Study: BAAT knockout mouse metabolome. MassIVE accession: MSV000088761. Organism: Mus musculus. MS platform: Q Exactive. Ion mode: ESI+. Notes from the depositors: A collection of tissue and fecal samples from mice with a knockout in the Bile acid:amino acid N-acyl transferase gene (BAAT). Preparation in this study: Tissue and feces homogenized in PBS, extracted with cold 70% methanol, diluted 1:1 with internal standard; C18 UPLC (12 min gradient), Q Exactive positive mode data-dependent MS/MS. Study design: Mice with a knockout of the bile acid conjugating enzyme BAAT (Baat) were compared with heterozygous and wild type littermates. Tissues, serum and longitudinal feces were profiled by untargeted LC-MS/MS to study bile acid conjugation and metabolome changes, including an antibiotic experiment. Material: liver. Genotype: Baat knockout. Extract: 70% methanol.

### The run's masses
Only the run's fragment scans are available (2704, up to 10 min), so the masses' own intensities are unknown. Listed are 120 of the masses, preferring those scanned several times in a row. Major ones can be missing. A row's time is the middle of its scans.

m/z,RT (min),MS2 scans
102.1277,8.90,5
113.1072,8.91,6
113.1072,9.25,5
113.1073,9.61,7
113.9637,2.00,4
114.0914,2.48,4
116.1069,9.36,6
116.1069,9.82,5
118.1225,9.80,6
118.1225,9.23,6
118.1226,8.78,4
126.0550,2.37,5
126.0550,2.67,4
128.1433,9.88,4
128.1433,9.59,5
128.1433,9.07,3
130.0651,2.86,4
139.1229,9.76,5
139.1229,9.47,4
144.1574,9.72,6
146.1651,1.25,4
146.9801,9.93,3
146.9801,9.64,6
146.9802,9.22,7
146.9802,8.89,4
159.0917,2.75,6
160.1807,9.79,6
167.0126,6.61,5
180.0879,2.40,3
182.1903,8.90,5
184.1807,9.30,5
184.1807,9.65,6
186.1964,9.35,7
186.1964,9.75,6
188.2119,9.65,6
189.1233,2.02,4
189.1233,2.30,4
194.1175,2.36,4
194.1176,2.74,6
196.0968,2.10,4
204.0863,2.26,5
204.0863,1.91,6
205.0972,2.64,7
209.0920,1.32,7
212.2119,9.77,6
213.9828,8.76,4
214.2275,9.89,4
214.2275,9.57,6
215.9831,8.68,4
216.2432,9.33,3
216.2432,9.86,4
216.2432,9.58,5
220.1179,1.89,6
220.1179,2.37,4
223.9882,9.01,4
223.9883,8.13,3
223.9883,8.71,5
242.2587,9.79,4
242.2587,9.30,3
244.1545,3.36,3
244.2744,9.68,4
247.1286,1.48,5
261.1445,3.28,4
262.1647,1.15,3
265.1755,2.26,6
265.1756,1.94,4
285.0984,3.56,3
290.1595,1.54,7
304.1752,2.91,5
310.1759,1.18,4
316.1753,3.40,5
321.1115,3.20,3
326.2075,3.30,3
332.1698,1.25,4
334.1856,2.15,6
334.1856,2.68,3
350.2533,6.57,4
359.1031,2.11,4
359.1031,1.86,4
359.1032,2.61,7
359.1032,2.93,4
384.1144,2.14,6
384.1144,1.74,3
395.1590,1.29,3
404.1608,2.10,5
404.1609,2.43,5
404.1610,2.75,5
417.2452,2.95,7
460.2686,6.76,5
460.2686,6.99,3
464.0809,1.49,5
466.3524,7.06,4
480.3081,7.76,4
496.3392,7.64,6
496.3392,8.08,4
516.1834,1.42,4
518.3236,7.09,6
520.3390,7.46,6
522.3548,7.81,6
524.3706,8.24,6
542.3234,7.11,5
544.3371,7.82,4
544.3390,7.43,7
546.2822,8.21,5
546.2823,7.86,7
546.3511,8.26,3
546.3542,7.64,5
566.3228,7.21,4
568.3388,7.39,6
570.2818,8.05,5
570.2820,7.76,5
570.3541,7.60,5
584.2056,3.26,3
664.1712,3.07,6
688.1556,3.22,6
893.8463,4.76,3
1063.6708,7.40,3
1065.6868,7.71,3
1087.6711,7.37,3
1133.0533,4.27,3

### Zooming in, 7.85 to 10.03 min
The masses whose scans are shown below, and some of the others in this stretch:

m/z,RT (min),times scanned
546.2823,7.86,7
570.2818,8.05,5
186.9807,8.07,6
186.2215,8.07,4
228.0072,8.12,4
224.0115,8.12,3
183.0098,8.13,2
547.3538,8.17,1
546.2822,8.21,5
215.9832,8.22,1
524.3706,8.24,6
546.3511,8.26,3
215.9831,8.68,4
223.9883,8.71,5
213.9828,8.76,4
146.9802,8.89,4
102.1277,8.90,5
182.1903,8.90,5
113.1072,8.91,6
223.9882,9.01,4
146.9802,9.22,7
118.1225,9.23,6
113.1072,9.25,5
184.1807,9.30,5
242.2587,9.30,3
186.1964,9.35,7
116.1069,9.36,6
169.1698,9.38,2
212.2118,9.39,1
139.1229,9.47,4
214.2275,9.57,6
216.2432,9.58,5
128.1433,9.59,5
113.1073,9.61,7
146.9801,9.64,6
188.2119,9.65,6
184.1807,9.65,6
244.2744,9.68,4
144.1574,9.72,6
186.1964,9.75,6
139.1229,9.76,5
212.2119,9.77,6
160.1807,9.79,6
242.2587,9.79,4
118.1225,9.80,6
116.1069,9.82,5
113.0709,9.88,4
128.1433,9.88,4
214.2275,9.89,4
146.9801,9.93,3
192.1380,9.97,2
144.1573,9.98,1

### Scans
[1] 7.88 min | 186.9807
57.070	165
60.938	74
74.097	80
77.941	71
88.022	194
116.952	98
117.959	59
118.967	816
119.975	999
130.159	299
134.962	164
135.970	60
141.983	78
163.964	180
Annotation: Reads as inorganic or metal-containing ion.

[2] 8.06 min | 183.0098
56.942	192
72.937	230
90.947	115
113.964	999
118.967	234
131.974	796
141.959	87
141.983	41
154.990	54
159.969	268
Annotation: Reads as inorganic or metal-containing ion.

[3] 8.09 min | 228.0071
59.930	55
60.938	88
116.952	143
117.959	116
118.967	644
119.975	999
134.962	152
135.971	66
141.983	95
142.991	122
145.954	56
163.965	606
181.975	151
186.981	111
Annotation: Reads as inorganic or metal-containing ion.

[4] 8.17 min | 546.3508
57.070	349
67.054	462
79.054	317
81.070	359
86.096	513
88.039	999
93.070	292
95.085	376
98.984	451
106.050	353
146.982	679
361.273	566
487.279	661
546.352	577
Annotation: A weak lead: LPC 18:0, C26H54NO7P, [M+Na]+.
Assigned peaks: 546.352 C26H54NNaO7P+ (precursor) | 487.279 C23H45NaO7P+ loss of C3H9N | 146.982 C2H5NaO4P+ | 106.050 C3H8NO3+ | 95.085 C7H11+ | 93.070 C7H9+ | 88.039 C3H6NO2+ | 86.096 C5H12N+ | 81.070 C6H9+ | 79.054 C6H7+ | 67.054 C5H7+ | 57.070 C4H9+

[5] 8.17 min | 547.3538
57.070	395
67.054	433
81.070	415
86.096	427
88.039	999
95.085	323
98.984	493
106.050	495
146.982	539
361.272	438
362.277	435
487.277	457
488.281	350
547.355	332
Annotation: A weak lead: LPC 18:0, C26H54NO7P, [M+Na]+. What was isolated is the M+1 isotope of that ion.

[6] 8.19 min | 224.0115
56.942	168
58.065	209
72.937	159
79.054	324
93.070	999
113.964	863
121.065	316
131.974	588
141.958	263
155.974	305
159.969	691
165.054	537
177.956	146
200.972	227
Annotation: Reads as inorganic or metal-containing ion. A better scan would help confirm this.

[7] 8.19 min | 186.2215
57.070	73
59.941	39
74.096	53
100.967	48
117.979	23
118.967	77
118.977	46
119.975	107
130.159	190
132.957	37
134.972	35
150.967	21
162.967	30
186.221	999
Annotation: The ion is C12H28N+.

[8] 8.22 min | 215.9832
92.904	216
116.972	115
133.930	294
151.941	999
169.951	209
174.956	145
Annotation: Reads as inorganic or metal-containing ion.

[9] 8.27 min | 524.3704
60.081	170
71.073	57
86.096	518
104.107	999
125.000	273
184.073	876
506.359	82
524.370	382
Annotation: Comes out with scan 4, and the two masses fit one molecule, C26H54NO7P, as [M+Na]+ there and [M+H]+ here. [M+H]+ of LPC 18:0, C26H54NO7P (rule-based lipid annotation). The spectrum gives chain length, not branching or attachment site.
Assigned peaks: 524.370 C26H55NO7P+ (precursor) | 506.359 C26H53NO6P+ loss of H2O | 184.073 C5H15NO4P+ | 125.000 C2H6O4P+ | 104.107 C5H14NO+ | 86.096 C5H12N+ | 60.081 C3H10N+

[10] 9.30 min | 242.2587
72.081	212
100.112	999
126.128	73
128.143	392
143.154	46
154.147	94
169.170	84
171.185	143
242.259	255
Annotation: C14H32N3+; most likely C14H31N3 as [M+H]+. No structure assigned.
Assigned peaks: 242.259 C14H32N3+ (precursor) | 171.185 C10H23N2+ loss of C4H9N | 169.170 C10H21N2+ loss of C4H11N | 143.154 C8H19N2+ loss of C6H13N | 128.143 C8H18N+ | 126.128 C8H16N+ | 100.112 C6H14N+ | 72.081 C4H10N+

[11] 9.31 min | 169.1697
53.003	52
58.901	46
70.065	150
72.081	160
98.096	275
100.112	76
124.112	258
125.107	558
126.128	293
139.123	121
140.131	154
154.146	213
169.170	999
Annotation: The ion is C10H21N2+.
Assigned peaks: 169.170 C10H21N2+ (precursor) | 139.123 C8H15N2+ loss of C2H6 | 126.128 C8H16N+ loss of C2H5N | 125.107 C7H13N2+ loss of C3H8 | 124.112 C8H14N+ loss of C2H7N | 100.112 C6H14N+ loss of C4H7N | 98.096 C6H12N+ loss of C4H9N | 72.081 C4H10N+ loss of C6H11N | 70.065 C4H8N+ loss of C6H13N

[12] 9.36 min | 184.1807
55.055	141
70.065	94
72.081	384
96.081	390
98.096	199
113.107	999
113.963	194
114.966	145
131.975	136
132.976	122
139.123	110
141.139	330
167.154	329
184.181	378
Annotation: C10H22N3+; most likely C10H21N3 as [M+H]+. No structure assigned.
Assigned peaks: 184.181 C10H22N3+ (precursor) | 167.154 C10H19N2+ loss of NH3 | 141.139 C8H17N2+ loss of C2H5N | 139.123 C8H15N2+ loss of C2H7N | 113.107 C6H13N2+ loss of C4H9N | 98.096 C6H12N+ loss of C4H10N2 | 96.081 C6H10N+ loss of C4H12N2 | 72.081 C4H10N+ | 70.065 C4H8N+ | 55.055 C4H7+

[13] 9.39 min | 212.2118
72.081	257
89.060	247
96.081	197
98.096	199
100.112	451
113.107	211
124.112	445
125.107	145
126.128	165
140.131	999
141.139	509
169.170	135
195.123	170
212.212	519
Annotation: The ion is C12H26N3+.
Assigned peaks: 212.212 C12H26N3+ (precursor) | 169.170 C10H21N2+ loss of C2H5N | 141.139 C8H17N2+ loss of C4H9N | 126.128 C8H16N+ loss of C4H10N2 | 125.107 C7H13N2+ loss of C5H13N | 124.112 C8H14N+ loss of C4H12N2 | 113.107 C6H13N2+ loss of C6H13N | 100.112 C6H14N+ | 98.096 C6H12N+ | 96.081 C6H10N+ | 72.081 C4H10N+

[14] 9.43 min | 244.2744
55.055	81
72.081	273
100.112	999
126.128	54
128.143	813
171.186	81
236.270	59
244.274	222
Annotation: C14H34N3+; most likely C14H33N3 as [M+H]+. No structure assigned.
Assigned peaks: 244.274 C14H34N3+ (precursor) | 171.186 C10H23N2+ loss of C4H11N | 128.143 C8H18N+ | 126.128 C8H16N+ | 100.112 C6H14N+ | 72.081 C4H10N+ | 55.055 C4H7+

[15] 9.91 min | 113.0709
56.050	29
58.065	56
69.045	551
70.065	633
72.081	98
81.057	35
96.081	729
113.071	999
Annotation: C5H9N2O+; most likely C5H8N2O as [M+H]+. No structure assigned.
Assigned peaks: 113.071 C5H9N2O+ (precursor) | 70.065 C4H8N+ loss of HNCO | 69.045 C3H5N2+ loss of C2H4O | 58.065 C3H8N+ loss of C2HNO | 56.050 C3H6N+ loss of C2H3NO

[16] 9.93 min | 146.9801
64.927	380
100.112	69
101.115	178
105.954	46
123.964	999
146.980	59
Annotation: Reads as inorganic or metal-containing ion.

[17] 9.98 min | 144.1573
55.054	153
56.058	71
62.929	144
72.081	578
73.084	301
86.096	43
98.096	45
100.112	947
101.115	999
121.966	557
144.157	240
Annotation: The ion is C8H19N2+. What was isolated is the M+1 isotope of that ion.

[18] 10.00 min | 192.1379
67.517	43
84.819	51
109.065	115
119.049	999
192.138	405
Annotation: The ion is C12H18NO+. Likely class: Benzene and substituted derivatives.
Assigned peaks: 192.138 C12H18NO+ (precursor) | 119.049 C8H7O+ loss of C4H11N | 109.065 C7H9O+ loss of C5H9N

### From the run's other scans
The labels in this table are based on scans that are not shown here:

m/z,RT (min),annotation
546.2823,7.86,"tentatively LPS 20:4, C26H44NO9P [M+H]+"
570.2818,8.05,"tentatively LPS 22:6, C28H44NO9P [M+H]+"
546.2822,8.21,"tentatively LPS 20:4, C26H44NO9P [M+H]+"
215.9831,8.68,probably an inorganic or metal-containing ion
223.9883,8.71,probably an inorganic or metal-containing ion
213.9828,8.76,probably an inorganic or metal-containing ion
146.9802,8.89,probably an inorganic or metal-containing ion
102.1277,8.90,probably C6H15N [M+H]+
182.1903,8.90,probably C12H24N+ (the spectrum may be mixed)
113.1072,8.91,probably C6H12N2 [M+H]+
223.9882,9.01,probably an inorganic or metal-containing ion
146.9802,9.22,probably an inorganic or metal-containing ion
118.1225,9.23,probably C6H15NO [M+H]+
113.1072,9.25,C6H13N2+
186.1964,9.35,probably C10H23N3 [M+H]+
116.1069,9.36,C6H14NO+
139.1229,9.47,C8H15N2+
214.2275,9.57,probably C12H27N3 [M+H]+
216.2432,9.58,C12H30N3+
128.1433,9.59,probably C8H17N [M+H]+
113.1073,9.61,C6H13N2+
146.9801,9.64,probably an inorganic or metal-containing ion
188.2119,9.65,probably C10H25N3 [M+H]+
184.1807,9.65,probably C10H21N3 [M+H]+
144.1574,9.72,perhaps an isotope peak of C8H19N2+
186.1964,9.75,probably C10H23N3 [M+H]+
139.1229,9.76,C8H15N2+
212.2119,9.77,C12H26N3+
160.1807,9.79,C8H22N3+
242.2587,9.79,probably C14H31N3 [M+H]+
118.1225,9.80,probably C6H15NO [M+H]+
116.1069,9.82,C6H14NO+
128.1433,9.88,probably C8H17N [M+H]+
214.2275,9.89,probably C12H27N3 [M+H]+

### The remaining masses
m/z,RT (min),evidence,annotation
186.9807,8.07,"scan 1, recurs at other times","probably an inorganic or metal-containing ion (perhaps background, or a peak's tail)"
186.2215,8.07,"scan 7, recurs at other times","probably C12H28N+ (perhaps background, or a peak's tail)"
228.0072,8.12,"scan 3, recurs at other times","probably an inorganic or metal-containing ion (perhaps background, or a peak's tail)"
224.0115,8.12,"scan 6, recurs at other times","probably an inorganic or metal-containing ion (perhaps background, or a peak's tail)"
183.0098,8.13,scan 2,probably an inorganic or metal-containing ion
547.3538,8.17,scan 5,perhaps an isotope peak of C26H54NNaO7P+
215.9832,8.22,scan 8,probably an inorganic or metal-containing ion
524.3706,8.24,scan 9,"LPC 18:0, C26H54NO7P [M+H]+"
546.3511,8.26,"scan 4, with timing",probably [M+Na]+ of the molecule that gives 524.3706 (LPC 18:0)
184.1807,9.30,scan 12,probably C10H21N3 [M+H]+
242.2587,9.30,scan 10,probably C14H31N3 [M+H]+
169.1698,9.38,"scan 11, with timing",probably [M+H-NH3]+ of the molecule that gives 186.1964 (C10H23N3)
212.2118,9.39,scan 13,C12H26N3+
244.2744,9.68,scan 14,probably C14H33N3 [M+H]+
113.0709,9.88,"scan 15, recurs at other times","probably C5H8N2O [M+H]+ (perhaps background, or a peak's tail)"
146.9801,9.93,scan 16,probably an inorganic or metal-containing ion
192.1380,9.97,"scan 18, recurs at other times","C12H18NO+ (perhaps background, or a peak's tail)"
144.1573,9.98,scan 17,perhaps an isotope peak of C8H19N2+

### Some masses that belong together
- At 8.24 min, 2 masses probably come from one molecule, LPC 18:0 (C26H54NO7P): 524.3706 [M+H]+ and 546.3511 [M+Na]+.
- At 9.35 min, 2 masses probably come from one molecule, C10H23N3: 186.1964 [M+H]+ and 169.1698 [M+H-NH3]+.